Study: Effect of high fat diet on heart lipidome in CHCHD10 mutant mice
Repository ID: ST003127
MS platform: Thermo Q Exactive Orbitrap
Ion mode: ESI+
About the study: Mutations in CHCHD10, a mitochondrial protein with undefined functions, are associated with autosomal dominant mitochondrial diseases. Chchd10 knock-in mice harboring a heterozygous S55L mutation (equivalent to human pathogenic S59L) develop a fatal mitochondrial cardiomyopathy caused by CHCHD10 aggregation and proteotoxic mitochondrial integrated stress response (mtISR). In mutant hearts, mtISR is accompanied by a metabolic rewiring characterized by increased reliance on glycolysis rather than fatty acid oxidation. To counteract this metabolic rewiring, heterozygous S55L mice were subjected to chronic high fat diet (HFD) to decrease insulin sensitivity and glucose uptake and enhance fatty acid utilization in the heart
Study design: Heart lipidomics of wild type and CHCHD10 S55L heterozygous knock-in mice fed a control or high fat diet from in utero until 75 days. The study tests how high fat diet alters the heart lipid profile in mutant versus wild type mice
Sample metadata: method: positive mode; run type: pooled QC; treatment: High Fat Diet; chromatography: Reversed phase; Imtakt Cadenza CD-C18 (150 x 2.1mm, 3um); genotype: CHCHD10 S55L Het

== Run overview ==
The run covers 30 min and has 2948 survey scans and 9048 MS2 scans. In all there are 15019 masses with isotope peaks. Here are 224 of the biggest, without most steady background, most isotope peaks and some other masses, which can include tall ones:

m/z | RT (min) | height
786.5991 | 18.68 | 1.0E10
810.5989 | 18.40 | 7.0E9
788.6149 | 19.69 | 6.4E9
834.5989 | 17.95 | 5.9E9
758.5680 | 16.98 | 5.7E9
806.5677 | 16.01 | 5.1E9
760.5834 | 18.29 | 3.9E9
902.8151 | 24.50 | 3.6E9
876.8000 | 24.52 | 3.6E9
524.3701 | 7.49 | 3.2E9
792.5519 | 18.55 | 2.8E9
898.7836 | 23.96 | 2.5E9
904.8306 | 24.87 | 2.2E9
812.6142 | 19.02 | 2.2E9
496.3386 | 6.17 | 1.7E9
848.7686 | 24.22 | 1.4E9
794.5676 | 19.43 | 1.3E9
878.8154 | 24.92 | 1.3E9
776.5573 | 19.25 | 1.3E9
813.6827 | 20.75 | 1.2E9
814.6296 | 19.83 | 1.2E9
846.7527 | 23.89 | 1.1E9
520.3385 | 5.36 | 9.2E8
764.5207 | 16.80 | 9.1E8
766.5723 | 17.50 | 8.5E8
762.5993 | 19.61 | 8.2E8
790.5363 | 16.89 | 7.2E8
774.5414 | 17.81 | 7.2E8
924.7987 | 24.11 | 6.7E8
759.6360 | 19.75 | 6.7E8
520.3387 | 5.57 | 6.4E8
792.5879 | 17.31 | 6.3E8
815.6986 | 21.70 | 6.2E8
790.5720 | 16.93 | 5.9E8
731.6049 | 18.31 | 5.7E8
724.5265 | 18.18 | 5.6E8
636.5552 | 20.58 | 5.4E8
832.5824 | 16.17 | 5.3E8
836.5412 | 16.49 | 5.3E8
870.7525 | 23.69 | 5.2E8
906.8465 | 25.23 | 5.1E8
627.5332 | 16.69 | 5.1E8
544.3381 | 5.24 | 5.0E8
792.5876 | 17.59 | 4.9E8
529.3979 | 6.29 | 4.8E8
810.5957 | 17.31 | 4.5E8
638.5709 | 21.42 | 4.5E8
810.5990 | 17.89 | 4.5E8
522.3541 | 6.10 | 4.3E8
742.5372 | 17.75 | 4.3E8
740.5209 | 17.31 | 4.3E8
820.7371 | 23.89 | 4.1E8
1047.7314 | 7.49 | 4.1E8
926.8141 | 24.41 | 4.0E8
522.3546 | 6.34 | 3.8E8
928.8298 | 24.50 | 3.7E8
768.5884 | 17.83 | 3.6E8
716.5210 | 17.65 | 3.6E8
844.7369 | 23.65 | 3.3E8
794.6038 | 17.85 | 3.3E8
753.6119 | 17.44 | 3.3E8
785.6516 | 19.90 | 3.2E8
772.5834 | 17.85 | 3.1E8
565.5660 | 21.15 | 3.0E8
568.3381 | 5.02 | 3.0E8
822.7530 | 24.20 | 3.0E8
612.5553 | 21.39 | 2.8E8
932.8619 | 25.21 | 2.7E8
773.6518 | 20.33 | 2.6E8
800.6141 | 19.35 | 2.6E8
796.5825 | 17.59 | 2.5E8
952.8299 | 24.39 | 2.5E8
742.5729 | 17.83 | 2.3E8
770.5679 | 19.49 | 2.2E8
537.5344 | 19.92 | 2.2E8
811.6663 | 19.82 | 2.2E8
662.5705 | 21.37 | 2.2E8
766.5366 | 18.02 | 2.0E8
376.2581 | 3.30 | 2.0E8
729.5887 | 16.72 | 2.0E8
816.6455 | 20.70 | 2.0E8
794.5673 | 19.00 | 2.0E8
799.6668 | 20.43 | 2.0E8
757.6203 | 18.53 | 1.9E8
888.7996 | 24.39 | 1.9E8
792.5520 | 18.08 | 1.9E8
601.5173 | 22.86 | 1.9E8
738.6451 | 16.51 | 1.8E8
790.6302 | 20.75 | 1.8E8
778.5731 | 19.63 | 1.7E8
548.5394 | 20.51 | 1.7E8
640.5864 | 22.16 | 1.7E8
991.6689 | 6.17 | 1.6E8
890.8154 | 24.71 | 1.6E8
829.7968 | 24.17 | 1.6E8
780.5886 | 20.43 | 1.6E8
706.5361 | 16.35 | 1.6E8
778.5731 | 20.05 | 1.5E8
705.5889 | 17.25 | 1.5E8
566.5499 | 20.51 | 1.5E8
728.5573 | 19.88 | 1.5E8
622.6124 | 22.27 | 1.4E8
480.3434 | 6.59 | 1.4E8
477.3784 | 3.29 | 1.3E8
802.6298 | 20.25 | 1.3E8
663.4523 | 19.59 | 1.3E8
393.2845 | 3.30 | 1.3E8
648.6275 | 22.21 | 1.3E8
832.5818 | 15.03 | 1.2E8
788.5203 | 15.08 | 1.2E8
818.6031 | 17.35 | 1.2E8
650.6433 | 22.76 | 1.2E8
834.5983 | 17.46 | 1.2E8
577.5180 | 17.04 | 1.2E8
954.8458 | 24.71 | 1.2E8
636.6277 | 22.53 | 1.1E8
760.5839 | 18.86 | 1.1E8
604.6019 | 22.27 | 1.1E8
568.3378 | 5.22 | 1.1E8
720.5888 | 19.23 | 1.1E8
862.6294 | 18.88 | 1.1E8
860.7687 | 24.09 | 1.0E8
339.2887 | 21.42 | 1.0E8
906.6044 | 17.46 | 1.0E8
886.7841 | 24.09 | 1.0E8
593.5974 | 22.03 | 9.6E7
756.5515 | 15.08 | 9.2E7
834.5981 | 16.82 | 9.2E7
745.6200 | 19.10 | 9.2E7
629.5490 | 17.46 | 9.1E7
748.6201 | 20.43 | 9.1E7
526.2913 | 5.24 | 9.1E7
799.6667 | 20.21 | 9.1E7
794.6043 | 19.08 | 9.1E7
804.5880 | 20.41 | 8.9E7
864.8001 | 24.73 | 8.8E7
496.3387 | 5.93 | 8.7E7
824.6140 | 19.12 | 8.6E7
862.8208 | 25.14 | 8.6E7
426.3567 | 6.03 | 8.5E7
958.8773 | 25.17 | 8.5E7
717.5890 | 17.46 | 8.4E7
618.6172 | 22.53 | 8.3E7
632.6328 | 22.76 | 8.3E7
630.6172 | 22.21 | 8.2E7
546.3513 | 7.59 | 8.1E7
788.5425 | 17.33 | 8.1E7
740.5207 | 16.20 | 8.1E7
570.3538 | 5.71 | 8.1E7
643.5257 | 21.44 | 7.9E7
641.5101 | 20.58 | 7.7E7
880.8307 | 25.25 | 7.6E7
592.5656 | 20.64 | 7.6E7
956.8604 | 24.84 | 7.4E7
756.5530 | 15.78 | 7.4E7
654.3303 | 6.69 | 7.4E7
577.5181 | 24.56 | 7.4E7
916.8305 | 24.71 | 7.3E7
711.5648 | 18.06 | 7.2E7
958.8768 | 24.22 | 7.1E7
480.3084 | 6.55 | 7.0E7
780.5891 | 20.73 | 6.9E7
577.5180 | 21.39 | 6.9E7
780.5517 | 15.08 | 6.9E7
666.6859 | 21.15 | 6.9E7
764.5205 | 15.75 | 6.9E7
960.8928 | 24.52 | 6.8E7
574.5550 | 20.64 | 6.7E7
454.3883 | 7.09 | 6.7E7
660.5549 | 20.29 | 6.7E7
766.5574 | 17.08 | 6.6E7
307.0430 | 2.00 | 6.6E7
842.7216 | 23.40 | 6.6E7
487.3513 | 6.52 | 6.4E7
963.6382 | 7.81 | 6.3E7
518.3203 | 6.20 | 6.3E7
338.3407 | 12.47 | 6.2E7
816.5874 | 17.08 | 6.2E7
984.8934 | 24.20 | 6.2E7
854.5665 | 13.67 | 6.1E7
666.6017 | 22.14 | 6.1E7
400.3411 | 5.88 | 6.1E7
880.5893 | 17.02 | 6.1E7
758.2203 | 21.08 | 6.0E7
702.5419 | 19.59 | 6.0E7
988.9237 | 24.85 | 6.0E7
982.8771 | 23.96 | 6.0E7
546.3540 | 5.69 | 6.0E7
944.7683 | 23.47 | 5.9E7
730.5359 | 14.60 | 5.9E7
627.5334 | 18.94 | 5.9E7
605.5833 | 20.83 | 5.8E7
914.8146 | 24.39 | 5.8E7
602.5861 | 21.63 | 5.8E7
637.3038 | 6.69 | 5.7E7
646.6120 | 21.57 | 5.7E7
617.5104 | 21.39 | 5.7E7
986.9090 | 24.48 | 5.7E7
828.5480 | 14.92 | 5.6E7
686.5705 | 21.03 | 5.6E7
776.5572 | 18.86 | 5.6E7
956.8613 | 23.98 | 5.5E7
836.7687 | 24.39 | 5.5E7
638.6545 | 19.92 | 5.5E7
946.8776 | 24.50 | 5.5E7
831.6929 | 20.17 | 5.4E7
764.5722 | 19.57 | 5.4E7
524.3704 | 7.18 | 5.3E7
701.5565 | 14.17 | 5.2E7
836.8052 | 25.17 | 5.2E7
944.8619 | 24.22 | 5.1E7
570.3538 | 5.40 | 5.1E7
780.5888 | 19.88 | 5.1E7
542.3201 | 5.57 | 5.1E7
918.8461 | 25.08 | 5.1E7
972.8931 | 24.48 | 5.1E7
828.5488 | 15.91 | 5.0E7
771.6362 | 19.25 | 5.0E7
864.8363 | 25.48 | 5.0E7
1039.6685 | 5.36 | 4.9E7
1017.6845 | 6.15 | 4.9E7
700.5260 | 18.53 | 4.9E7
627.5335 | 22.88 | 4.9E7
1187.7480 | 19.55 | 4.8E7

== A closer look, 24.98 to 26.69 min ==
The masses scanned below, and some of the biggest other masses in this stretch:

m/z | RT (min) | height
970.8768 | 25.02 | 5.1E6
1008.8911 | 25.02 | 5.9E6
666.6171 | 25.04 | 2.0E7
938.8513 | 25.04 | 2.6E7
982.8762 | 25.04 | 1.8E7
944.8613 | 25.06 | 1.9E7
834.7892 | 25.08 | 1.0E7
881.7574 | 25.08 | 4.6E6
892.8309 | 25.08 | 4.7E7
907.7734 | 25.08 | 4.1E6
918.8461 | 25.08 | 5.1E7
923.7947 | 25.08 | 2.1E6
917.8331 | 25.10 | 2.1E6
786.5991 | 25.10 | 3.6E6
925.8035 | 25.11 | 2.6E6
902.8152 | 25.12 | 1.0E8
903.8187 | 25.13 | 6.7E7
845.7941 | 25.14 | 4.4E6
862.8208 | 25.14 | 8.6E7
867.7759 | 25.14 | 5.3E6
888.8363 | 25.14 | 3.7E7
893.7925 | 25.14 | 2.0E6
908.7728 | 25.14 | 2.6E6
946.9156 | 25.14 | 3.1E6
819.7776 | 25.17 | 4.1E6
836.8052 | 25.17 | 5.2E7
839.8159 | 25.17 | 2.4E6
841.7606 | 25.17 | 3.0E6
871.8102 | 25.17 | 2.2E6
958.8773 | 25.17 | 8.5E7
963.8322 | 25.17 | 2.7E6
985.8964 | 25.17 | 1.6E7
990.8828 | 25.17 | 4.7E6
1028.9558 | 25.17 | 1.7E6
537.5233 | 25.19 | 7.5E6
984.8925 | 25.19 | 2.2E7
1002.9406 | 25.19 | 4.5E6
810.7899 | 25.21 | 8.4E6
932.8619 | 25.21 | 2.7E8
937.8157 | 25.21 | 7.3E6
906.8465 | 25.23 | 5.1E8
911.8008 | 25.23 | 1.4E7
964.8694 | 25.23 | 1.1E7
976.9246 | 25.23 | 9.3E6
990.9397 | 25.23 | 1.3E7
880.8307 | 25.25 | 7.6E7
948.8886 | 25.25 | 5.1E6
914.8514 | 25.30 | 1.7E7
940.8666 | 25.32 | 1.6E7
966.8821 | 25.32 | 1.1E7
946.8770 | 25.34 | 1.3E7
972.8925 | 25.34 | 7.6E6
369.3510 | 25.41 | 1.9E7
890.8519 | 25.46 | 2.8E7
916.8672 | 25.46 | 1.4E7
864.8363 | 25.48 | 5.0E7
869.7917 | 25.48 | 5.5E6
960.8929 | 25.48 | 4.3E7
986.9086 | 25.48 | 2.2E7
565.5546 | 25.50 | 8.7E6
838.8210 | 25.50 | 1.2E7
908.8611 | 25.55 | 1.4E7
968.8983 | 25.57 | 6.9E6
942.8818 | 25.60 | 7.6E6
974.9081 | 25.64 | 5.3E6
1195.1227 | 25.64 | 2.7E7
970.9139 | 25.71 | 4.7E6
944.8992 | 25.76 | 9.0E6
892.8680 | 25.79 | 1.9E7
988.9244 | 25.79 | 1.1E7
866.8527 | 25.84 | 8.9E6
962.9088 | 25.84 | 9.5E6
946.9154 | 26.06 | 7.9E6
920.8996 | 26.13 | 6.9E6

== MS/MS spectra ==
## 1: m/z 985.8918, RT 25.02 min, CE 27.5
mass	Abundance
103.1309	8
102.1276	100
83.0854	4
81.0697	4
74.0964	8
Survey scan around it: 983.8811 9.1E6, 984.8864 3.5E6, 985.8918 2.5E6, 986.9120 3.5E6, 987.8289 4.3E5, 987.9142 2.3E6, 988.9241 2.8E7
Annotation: Fragments with one fitting formula: 102.1276 C6H16N+, 74.0964 C4H12N+.

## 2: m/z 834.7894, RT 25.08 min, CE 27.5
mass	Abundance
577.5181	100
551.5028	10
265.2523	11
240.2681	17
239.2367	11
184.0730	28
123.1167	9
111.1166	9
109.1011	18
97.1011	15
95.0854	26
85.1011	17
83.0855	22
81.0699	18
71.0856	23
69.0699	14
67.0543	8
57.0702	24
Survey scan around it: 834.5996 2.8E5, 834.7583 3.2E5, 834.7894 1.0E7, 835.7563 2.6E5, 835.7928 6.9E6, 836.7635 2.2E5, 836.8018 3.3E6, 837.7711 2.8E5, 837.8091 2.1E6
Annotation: Ion C53H104NO5+, likely [M+NH4]+ of C53H100O5; structure open. Confidence 0.85. Likely class: Glycerolipids.
Peak assignments:
57.0702 = C4H9+
67.0543 = C5H7+
69.0699 = C5H9+
71.0856 = C5H11+
81.0699 = C6H9+
83.0855 = C6H11+
85.1011 = C6H13+
95.0854 = C7H11+
97.1011 = C7H13+
109.1011 = C8H13+
111.1166 = C8H15+
123.1167 = C9H15+
239.2367 = C16H31O+
240.2681 = C16H34N+
265.2523 = C18H33O+
551.5028 = C35H67O4+
577.5181 = C37H69O4+

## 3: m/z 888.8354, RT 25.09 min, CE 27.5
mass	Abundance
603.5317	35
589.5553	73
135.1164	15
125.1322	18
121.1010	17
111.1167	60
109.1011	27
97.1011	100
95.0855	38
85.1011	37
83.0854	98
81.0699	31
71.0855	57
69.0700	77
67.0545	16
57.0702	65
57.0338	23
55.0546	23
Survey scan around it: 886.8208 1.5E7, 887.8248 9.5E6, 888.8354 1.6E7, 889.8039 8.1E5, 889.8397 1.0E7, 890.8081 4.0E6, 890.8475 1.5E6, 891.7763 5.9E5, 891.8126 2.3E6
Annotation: Tentative composition C57H110NO5+.
Peak assignments:
55.0546 = C4H7+
57.0338 = C3H5O+
57.0702 = C4H9+
67.0545 = C5H7+
69.0700 = C5H9+
71.0855 = C5H11+
81.0699 = C6H9+
83.0854 = C6H11+
85.1011 = C6H13+
95.0855 = C7H11+
97.1011 = C7H13+
109.1011 = C8H13+
111.1167 = C8H15+
121.1010 = C9H13+
125.1322 = C9H17+
135.1164 = C10H15+
589.5553 = C39H73O3+
603.5317 = C39H71O4+

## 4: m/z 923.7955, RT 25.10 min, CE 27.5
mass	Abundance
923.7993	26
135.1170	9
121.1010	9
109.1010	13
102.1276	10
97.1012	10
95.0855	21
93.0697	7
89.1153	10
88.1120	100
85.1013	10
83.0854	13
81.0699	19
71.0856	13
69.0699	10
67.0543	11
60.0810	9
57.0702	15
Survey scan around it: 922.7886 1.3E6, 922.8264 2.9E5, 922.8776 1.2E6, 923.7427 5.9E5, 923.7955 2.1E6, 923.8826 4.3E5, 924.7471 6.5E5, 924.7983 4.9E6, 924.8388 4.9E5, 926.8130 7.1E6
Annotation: Fragments with one fitting formula: 135.1170 C10H15+, 121.1010 C9H13+, 109.1010 C8H13+, 102.1276 C6H16N+, 97.1012 C7H13+, 95.0855 C7H11+, 93.0697 C7H9+, 88.1120 C5H14N+, 85.1013 C6H13+, 83.0854 C6H11+, 81.0699 C6H9+, 71.0856 C5H11+, 69.0699 C5H9+, 67.0543 C5H7+, 60.0810 C3H10N+, 57.0702 C4H9+.

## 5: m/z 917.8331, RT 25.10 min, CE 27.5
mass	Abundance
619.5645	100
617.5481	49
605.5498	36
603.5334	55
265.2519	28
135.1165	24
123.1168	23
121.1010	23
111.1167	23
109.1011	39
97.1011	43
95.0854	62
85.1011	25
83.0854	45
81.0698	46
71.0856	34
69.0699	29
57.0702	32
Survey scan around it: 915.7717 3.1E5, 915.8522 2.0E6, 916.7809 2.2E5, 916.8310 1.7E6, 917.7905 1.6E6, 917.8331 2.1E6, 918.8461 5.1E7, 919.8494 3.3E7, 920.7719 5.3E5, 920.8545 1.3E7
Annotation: Tentative composition C58H110NO6+. What was isolated is the M+1 isotope of that ion. Confidence 0.77.

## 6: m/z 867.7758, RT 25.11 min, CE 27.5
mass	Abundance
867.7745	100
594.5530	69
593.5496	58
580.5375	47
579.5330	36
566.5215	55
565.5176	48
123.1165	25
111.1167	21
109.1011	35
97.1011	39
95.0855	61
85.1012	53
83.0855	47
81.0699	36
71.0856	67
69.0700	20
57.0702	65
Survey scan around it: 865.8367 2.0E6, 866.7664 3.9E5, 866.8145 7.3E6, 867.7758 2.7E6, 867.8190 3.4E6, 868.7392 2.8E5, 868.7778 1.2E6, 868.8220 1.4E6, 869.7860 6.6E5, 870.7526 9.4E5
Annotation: Tentative composition C55H104NaO5+. Confidence 0.88. Likely class: Glycerolipids. This ion alone may not settle the call. The spectrum may be mixed.
Peak assignments:
57.0702 = C4H9+
69.0700 = C5H9+
71.0856 = C5H11+
81.0699 = C6H9+
83.0855 = C6H11+
85.1012 = C6H13+
95.0855 = C7H11+
97.1011 = C7H13+
109.1011 = C8H13+
111.1167 = C8H15+
123.1165 = C9H15+
593.5496 = C38H73O4+
867.7745 = precursor

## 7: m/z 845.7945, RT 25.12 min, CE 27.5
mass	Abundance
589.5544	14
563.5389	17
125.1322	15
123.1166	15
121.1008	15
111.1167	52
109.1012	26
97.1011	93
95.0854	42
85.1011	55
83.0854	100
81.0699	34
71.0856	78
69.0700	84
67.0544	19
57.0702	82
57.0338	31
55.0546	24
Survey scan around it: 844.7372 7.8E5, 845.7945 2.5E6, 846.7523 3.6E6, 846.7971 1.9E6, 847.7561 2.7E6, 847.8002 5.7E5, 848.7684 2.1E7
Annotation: Elutes with scan 6, and the two masses fit one molecule, C55H104O5, as [M+Na]+ there and [M+H]+ here. The ion is then C55H105O5+.
Peak assignments:
55.0546 = C4H7+
57.0338 = C3H5O+
57.0702 = C4H9+
67.0544 = C5H7+
69.0700 = C5H9+
71.0856 = C5H11+
81.0699 = C6H9+
83.0854 = C6H11+
85.1011 = C6H13+
95.0854 = C7H11+
97.1011 = C7H13+
109.1012 = C8H13+
111.1167 = C8H15+
121.1008 = C9H13+
123.1166 = C9H15+
125.1322 = C9H17+
563.5389 = C37H71O3+
589.5544 = C39H73O3+

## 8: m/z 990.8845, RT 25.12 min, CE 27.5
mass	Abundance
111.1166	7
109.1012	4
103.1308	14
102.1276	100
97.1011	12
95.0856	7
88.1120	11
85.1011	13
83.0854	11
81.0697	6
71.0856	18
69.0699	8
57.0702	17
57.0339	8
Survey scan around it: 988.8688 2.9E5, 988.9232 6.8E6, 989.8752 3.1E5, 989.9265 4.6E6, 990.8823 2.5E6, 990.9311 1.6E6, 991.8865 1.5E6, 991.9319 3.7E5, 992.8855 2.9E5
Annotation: Tentative composition C65H116NO5+. Confidence 0.57.
Peak assignments:
57.0339 = C3H5O+
57.0702 = C4H9+
69.0699 = C5H9+
71.0856 = C5H11+
81.0697 = C6H9+
83.0854 = C6H11+
85.1011 = C6H13+
95.0856 = C7H11+
97.1011 = C7H13+
109.1012 = C8H13+
111.1166 = C8H15+

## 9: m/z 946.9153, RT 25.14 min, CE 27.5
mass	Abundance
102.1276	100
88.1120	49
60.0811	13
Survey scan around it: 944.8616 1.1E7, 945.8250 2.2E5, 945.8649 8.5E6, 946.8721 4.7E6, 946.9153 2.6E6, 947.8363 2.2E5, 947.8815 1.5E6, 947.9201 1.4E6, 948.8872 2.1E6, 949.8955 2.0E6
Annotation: Tentative composition C61H120NO5+. This spectrum alone may not be enough to confirm it. Confidence 0.60. The spectrum may be mixed.

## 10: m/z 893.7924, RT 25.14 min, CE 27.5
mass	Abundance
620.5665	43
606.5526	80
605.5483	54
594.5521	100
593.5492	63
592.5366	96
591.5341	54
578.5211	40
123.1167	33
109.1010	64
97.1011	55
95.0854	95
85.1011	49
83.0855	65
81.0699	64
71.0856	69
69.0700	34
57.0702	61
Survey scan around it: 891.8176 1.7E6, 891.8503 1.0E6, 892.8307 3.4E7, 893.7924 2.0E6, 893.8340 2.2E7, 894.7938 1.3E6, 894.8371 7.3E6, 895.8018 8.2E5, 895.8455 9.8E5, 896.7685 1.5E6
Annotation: Elutes with scan 3, and the two masses fit one molecule, C57H106O5, as [M+NH4]+ there and [M+Na]+ here. That would make the ion C57H106NaO5+.
Peak assignments:
57.0702 = C4H9+
69.0700 = C5H9+
71.0856 = C5H11+
81.0699 = C6H9+
83.0855 = C6H11+
85.1011 = C6H13+
95.0854 = C7H11+
97.1011 = C7H13+
109.1010 = C8H13+
123.1167 = C9H15+
591.5341 = C38H71O4+

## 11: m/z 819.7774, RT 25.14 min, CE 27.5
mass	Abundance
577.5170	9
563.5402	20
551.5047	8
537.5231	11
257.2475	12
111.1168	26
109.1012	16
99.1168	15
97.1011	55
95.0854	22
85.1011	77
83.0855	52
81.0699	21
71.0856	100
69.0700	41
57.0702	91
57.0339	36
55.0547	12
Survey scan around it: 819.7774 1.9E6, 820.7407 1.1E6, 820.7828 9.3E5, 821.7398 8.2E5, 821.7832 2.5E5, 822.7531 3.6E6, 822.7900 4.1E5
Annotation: Ion C53H103O5+, likely [M+H]+ of C53H102O5; structure open. Confidence 0.80.
Peak assignments:
55.0547 = C4H7+
57.0339 = C3H5O+
57.0702 = C4H9+
69.0700 = C5H9+
71.0856 = C5H11+
81.0699 = C6H9+
83.0855 = C6H11+
85.1011 = C6H13+
95.0854 = C7H11+
97.1011 = C7H13+
99.1168 = C7H15+
109.1012 = C8H13+
111.1168 = C8H15+
257.2475 = C16H33O2+
537.5231 = C35H69O3+
551.5047 = C35H67O4+
563.5402 = C37H71O3+
577.5170 = C37H69O4+

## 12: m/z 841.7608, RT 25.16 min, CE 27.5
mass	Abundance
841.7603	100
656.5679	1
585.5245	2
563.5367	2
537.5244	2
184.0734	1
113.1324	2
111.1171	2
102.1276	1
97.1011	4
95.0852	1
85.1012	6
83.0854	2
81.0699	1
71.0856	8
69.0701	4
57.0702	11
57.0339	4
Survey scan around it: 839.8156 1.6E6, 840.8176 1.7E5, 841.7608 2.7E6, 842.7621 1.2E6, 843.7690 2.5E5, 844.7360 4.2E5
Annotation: Appears at about the same time as scan 11, and the two masses fit one molecule, C53H102O5, as [M+H]+ there and [M+Na]+ here. The ion is then C53H102NaO5+.
Peak assignments:
57.0339 = C3H5O+
57.0702 = C4H9+
69.0701 = C5H9+
71.0856 = C5H11+
81.0699 = C6H9+
83.0854 = C6H11+
85.1012 = C6H13+
95.0852 = C7H11+
97.1011 = C7H13+
111.1171 = C8H15+
113.1324 = C8H17+
537.5244 = C35H69O3+
563.5367 = C35H72NaO3+
841.7603 = precursor

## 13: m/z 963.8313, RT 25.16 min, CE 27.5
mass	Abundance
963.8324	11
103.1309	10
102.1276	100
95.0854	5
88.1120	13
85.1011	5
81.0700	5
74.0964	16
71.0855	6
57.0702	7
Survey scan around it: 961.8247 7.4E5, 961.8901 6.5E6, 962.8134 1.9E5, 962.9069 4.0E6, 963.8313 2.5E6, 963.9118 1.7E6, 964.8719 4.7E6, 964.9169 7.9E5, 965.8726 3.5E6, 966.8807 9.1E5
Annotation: The ion is C61H112NaO6+. This ion alone may not settle the call. Some main peaks are unassigned, so the spectrum may be mixed.

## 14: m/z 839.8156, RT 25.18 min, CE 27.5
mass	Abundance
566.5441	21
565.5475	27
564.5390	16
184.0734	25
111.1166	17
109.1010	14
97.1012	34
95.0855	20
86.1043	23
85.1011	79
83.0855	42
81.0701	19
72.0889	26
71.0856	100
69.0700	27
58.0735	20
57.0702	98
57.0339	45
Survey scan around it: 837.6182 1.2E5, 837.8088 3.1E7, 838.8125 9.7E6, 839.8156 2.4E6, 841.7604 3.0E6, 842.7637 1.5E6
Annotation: Fragments with one fitting formula: 111.1166 C8H15+, 109.1010 C8H13+, 97.1012 C7H13+, 95.0855 C7H11+, 85.1011 C6H13+, 83.0855 C6H11+, 81.0701 C6H9+, 71.0856 C5H11+, 69.0700 C5H9+, 57.0702 C4H9+, 57.0339 C3H5O+.

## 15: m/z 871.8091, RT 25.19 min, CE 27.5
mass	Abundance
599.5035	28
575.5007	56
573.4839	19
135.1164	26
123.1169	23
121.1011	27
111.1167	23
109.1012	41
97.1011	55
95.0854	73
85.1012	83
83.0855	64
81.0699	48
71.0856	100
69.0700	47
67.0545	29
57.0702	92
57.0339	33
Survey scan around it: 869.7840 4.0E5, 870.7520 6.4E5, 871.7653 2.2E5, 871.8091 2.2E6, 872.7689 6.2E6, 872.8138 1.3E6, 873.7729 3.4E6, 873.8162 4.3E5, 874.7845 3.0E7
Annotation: Appears at about the same time as scan 3, and the two masses fit one molecule, C57H106O5, as [M+NH4]+ there and [M+H]+ here. From this scan alone: Fragments with one fitting formula: 135.1164 C10H15+, 123.1169 C9H15+, 121.1011 C9H13+, 111.1167 C8H15+, 109.1012 C8H13+, 97.1011 C7H13+, 95.0854 C7H11+, 85.1012 C6H13+, 83.0855 C6H11+, 81.0699 C6H9+, 71.0856 C5H11+, 69.0700 C5H9+, 67.0545 C5H7+, 57.0702 C4H9+, 57.0339 C3H5O+.

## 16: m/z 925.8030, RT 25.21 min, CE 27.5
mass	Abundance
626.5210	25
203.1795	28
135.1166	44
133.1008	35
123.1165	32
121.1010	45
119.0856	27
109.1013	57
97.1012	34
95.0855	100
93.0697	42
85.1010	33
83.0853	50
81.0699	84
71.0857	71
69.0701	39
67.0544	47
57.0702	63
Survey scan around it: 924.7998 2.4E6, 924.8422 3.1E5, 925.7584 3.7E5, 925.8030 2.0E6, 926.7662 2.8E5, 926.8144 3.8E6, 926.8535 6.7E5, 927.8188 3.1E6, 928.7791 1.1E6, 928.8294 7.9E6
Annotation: Tentative composition C59H106NO6+.

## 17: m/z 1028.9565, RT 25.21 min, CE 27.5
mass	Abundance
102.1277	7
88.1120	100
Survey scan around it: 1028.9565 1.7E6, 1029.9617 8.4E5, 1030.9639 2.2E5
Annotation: Tentative composition C66H126NO6+. Confidence 0.68.

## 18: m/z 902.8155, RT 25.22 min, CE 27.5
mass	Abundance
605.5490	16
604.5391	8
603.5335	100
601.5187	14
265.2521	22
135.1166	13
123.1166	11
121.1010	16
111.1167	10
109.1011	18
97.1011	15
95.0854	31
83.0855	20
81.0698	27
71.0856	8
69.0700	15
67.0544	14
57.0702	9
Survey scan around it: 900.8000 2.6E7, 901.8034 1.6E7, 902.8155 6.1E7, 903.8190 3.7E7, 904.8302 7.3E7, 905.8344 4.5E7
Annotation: Tentative composition C55H109NNaO6+. This ion alone may not settle the call. Confidence 0.90.
Peak assignments:
57.0702 = C4H9+
67.0544 = C5H7+
69.0700 = C5H9+
71.0856 = C5H11+
81.0698 = C6H9+
83.0855 = C6H11+
95.0854 = C7H11+
97.1011 = C7H13+
109.1011 = C8H13+
111.1167 = C8H15+
121.1010 = C9H13+
123.1166 = C9H15+
135.1166 = C10H15+
265.2521 = C18H33O+
603.5335 = C37H72NaO4+

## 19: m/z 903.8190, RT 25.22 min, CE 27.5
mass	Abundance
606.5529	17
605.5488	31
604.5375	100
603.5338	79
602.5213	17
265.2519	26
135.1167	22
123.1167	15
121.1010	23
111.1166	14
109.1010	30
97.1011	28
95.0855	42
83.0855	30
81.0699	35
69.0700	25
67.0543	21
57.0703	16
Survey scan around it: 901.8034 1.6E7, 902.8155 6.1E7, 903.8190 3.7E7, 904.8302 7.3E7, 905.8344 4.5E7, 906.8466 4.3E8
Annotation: The ion is C57H108NO6+. Confidence 0.98. Likely class: Glycerolipids. What was isolated is the M+1 isotope of that ion.

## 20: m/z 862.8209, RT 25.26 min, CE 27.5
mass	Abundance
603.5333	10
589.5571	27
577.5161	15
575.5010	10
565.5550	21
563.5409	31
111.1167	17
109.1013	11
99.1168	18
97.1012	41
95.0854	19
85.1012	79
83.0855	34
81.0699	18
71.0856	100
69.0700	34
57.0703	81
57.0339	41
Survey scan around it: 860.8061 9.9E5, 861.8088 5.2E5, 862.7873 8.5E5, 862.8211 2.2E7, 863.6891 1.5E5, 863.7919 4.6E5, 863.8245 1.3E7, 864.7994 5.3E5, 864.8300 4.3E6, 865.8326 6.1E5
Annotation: Comes out with scan 6, and the two masses fit one molecule, C55H104O5, as [M+Na]+ there and [M+NH4]+ here. That would make the ion C55H108NO5+.
Peak assignments:
57.0339 = C3H5O+
57.0703 = C4H9+
69.0700 = C5H9+
71.0856 = C5H11+
81.0699 = C6H9+
83.0855 = C6H11+
85.1012 = C6H13+
95.0854 = C7H11+
97.1012 = C7H13+
99.1168 = C7H15+
109.1013 = C8H13+
111.1167 = C8H15+
563.5409 = C37H71O3+
565.5550 = C37H73O3+
577.5161 = C37H69O4+

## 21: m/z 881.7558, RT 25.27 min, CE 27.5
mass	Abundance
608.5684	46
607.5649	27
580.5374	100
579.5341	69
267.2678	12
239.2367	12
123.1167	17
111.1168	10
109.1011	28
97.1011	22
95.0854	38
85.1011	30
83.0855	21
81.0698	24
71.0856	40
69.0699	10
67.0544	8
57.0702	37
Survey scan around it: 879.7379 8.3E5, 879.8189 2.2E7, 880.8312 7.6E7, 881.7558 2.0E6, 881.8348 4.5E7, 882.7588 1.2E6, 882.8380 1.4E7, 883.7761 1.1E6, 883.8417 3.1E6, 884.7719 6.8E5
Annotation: The ion is C55H102NaO6+. Confidence 0.98. Likely class: Glycerolipids. This ion alone may not settle the call. The spectrum may be mixed.
Peak assignments:
57.0702 = C4H9+
67.0544 = C5H7+
69.0699 = C5H9+
71.0856 = C5H11+
81.0698 = C6H9+
83.0855 = C6H11+
85.1011 = C6H13+
95.0854 = C7H11+
97.1011 = C7H13+
109.1011 = C8H13+
111.1168 = C8H15+
123.1167 = C9H15+
239.2367 = C16H31O+
267.2678 = C18H35O+
579.5341 = C37H71O4+

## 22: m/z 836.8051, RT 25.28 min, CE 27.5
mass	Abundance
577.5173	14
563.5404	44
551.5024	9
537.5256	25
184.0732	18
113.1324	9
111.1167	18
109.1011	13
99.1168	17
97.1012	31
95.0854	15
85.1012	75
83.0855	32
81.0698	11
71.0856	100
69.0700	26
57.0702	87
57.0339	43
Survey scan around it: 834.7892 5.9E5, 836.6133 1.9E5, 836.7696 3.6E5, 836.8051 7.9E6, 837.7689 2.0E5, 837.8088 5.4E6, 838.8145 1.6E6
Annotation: Elutes with scan 11, and the two masses fit one molecule, C53H102O5, as [M+H]+ there and [M+NH4]+ here. So this ion is probably C53H106NO5+.
Peak assignments:
57.0339 = C3H5O+
57.0702 = C4H9+
69.0700 = C5H9+
71.0856 = C5H11+
81.0698 = C6H9+
83.0855 = C6H11+
85.1012 = C6H13+
95.0854 = C7H11+
97.1012 = C7H13+
99.1168 = C7H15+
109.1011 = C8H13+
111.1167 = C8H15+
113.1324 = C8H17+
551.5024 = C35H67O4+
563.5404 = C37H71O3+

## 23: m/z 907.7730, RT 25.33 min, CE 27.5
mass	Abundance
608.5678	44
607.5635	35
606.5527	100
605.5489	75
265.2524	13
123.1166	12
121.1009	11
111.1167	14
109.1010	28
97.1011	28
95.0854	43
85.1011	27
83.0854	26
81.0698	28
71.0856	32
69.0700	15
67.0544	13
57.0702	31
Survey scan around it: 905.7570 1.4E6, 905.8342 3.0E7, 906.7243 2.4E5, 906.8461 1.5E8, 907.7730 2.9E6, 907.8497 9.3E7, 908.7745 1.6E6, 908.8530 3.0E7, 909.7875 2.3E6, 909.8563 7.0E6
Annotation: Tentative composition C59H103O6+. This ion alone may not settle the call. Confidence 0.85. The spectrum may be mixed.
Peak assignments:
57.0702 = C4H9+
67.0544 = C5H7+
69.0700 = C5H9+
71.0856 = C5H11+
81.0698 = C6H9+
83.0854 = C6H11+
85.1011 = C6H13+
95.0854 = C7H11+
97.1011 = C7H13+
109.1010 = C8H13+
111.1167 = C8H15+
121.1009 = C9H13+
123.1166 = C9H15+
265.2524 = C18H33O+
605.5489 = C39H73O4+
607.5635 = C39H75O4+

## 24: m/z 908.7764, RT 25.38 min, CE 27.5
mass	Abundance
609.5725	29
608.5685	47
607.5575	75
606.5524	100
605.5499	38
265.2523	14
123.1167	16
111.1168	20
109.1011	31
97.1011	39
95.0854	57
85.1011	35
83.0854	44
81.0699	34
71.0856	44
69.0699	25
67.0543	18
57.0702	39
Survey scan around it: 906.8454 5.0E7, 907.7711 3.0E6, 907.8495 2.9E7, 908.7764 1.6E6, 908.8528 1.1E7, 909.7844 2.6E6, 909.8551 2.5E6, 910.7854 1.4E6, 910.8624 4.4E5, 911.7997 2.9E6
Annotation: Fragments with one fitting formula: 123.1167 C9H15+, 111.1168 C8H15+, 109.1011 C8H13+, 97.1011 C7H13+, 95.0854 C7H11+, 85.1011 C6H13+, 83.0854 C6H11+, 81.0699 C6H9+, 71.0856 C5H11+, 69.0699 C5H9+, 67.0543 C5H7+, 57.0702 C4H9+. The spectrum may be mixed.

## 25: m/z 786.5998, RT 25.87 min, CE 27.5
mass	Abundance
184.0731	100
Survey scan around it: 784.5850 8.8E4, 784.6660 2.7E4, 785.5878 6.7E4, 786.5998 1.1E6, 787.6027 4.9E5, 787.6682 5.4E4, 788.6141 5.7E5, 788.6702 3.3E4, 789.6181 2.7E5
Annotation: The ion is C44H85NO8P+. Confidence 1.00.

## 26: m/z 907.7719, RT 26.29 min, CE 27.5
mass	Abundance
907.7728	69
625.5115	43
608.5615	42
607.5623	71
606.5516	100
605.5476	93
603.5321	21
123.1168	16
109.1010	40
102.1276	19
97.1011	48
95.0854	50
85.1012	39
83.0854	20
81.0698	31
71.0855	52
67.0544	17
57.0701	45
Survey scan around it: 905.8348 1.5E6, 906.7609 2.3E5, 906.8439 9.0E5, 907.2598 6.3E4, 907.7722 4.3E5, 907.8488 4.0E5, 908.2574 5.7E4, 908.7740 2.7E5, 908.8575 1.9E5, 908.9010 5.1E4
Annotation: Tentative composition C59H103O6+. This ion alone may not settle the call. Confidence 0.73. The spectrum may be mixed.
Peak assignments:
57.0701 = C4H9+
67.0544 = C5H7+
71.0855 = C5H11+
81.0698 = C6H9+
83.0854 = C6H11+
85.1012 = C6H13+
95.0854 = C7H11+
97.1011 = C7H13+
109.1010 = C8H13+
123.1168 = C9H15+
603.5321 = C39H71O4+
605.5476 = C39H73O4+
907.7728 = precursor

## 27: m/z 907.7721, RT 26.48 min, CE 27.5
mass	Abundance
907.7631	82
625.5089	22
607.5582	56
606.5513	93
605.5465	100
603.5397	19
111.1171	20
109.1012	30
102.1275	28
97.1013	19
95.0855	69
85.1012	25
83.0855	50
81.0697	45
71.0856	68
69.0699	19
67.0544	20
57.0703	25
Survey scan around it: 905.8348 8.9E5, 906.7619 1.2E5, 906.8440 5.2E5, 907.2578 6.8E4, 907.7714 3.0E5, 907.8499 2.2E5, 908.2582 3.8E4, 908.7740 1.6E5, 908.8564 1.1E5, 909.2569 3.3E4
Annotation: Fragments with one fitting formula: 111.1171 C8H15+, 109.1012 C8H13+, 102.1275 C6H16N+, 97.1013 C7H13+, 95.0855 C7H11+, 85.1012 C6H13+, 83.0855 C6H11+, 81.0697 C6H9+, 71.0856 C5H11+, 69.0699 C5H9+, 67.0544 C5H7+, 57.0703 C4H9+. The spectrum may be mixed.

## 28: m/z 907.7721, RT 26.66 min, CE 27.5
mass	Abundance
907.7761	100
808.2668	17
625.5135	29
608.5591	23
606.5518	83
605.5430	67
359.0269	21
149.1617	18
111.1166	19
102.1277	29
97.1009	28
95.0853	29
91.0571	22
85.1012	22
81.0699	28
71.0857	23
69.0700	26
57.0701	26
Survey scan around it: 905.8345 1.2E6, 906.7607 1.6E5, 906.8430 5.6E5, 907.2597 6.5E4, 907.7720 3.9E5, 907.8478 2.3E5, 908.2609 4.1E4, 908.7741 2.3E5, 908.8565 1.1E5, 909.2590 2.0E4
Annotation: Fragments with one fitting formula: 111.1166 C8H15+, 102.1277 C6H16N+, 97.1009 C7H13+, 95.0853 C7H11+, 85.1012 C6H13+, 81.0699 C6H9+, 71.0857 C5H11+, 69.0700 C5H9+, 57.0701 C4H9+.

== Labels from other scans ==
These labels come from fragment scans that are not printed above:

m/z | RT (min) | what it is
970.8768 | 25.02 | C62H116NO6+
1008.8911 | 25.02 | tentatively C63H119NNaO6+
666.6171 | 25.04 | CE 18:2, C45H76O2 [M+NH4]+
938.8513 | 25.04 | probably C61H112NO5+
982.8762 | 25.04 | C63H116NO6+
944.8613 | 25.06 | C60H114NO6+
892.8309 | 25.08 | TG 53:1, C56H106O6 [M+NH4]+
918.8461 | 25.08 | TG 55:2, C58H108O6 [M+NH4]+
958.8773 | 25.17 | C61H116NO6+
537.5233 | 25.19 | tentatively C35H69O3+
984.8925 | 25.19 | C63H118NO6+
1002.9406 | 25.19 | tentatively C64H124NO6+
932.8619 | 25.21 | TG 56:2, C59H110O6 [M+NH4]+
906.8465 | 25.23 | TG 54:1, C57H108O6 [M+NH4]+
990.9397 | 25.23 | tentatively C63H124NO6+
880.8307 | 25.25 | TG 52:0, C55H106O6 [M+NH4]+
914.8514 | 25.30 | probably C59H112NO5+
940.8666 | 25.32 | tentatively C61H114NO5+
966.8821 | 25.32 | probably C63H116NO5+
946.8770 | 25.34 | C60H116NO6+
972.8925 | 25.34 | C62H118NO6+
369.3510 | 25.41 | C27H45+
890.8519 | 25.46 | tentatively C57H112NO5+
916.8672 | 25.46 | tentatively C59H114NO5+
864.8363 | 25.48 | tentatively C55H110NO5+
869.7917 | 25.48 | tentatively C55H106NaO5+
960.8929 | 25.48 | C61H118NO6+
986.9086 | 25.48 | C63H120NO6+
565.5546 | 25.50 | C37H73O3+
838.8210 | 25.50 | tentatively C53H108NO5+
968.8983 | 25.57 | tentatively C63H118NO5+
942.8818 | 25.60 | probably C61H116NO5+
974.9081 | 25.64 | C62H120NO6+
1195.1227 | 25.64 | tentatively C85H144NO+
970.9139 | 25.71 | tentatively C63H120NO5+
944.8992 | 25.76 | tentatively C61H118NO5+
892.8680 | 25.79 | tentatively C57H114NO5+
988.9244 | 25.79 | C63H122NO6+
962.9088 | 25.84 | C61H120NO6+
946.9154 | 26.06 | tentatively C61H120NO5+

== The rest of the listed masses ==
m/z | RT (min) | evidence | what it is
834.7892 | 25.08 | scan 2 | probably C53H100O5 [M+NH4]+
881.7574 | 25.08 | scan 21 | probably C55H102NaO6+ (the spectrum may be mixed)
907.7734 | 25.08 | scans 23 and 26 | tentatively C59H103O6+ (the spectrum may be mixed)
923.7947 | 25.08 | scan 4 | unlabelled
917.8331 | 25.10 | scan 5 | perhaps an isotope peak of C58H110NO6+
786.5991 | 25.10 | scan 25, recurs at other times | C44H85NO8P+ (perhaps background, or a peak's tail)
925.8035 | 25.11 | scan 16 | perhaps an isotope peak of C59H106NO6+
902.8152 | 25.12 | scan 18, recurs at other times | tentatively C55H109NNaO6+ (perhaps background, or a peak's tail)
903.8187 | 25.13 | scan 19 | perhaps an isotope peak of C57H108NO6+
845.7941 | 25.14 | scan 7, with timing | probably [M+H]+ of the molecule that gives 862.8208 (tentatively C55H104O5)
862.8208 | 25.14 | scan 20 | tentatively C55H108NO5+, which with 845.7941 and 867.7759 fits [M+NH4]+ of C55H104O5
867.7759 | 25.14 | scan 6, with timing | probably [M+Na]+ of the molecule that gives 862.8208 (tentatively C55H104O5)
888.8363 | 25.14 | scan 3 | tentatively C57H110NO5+, which with 871.8102 and 893.7925 fits [M+NH4]+ of C57H106O5
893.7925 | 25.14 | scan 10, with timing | probably [M+Na]+ of the molecule that gives 888.8363 (tentatively C57H106O5)
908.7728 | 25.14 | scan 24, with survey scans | probably an isotope peak of 907.7734
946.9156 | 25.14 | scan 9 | tentatively C61H120NO5+ (the spectrum may be mixed)
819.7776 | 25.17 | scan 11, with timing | probably [M+H]+ of the molecule that gives 836.8052 (C53H102O5)
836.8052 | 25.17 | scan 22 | probably C53H102O5 [M+NH4]+
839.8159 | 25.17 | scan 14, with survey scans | probably an isotope peak of 836.8052
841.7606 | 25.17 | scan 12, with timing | probably [M+Na]+ of the molecule that gives 836.8052 (C53H102O5)
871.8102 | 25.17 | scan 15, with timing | probably [M+H]+ of the molecule that gives 888.8363 (tentatively C57H106O5)
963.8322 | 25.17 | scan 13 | probably C61H112NaO6+ (the spectrum may be mixed)
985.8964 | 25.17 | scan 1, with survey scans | probably an isotope peak of 984.8925
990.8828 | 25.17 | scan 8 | tentatively C65H116NO5+
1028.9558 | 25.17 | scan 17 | tentatively C66H126NO6+
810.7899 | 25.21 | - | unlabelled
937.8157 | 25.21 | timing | probably [M+Na]+ of the molecule that gives 932.8619 (TG 56:2)
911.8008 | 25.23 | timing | probably [M+Na]+ of the molecule that gives 906.8465 (TG 54:1)
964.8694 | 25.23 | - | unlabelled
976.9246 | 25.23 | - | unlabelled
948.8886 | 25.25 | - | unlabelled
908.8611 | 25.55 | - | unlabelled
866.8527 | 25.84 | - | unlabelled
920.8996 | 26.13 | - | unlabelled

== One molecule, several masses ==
- At 25.14 min, 3 masses probably come from one molecule, C55H104O5: 862.8208 [M+NH4]+, 845.7941 [M+H]+ and 867.7759 [M+Na]+.
- At 25.14 min, 3 masses probably come from one molecule, C57H106O5: 888.8363 [M+NH4]+, 871.8102 [M+H]+ and 893.7925 [M+Na]+.
- At 25.17 min, 3 masses probably come from one molecule, C53H102O5: 836.8052 [M+NH4]+, 819.7776 [M+H]+ and 841.7606 [M+Na]+.
- At 25.21 min, 2 masses probably come from one molecule, TG 56:2 (C59H110O6): 932.8619 [M+NH4]+ and 937.8157 [M+Na]+.
- At 25.23 min, 2 masses probably come from one molecule, TG 54:1 (C57H108O6): 906.8465 [M+NH4]+ and 911.8008 [M+Na]+.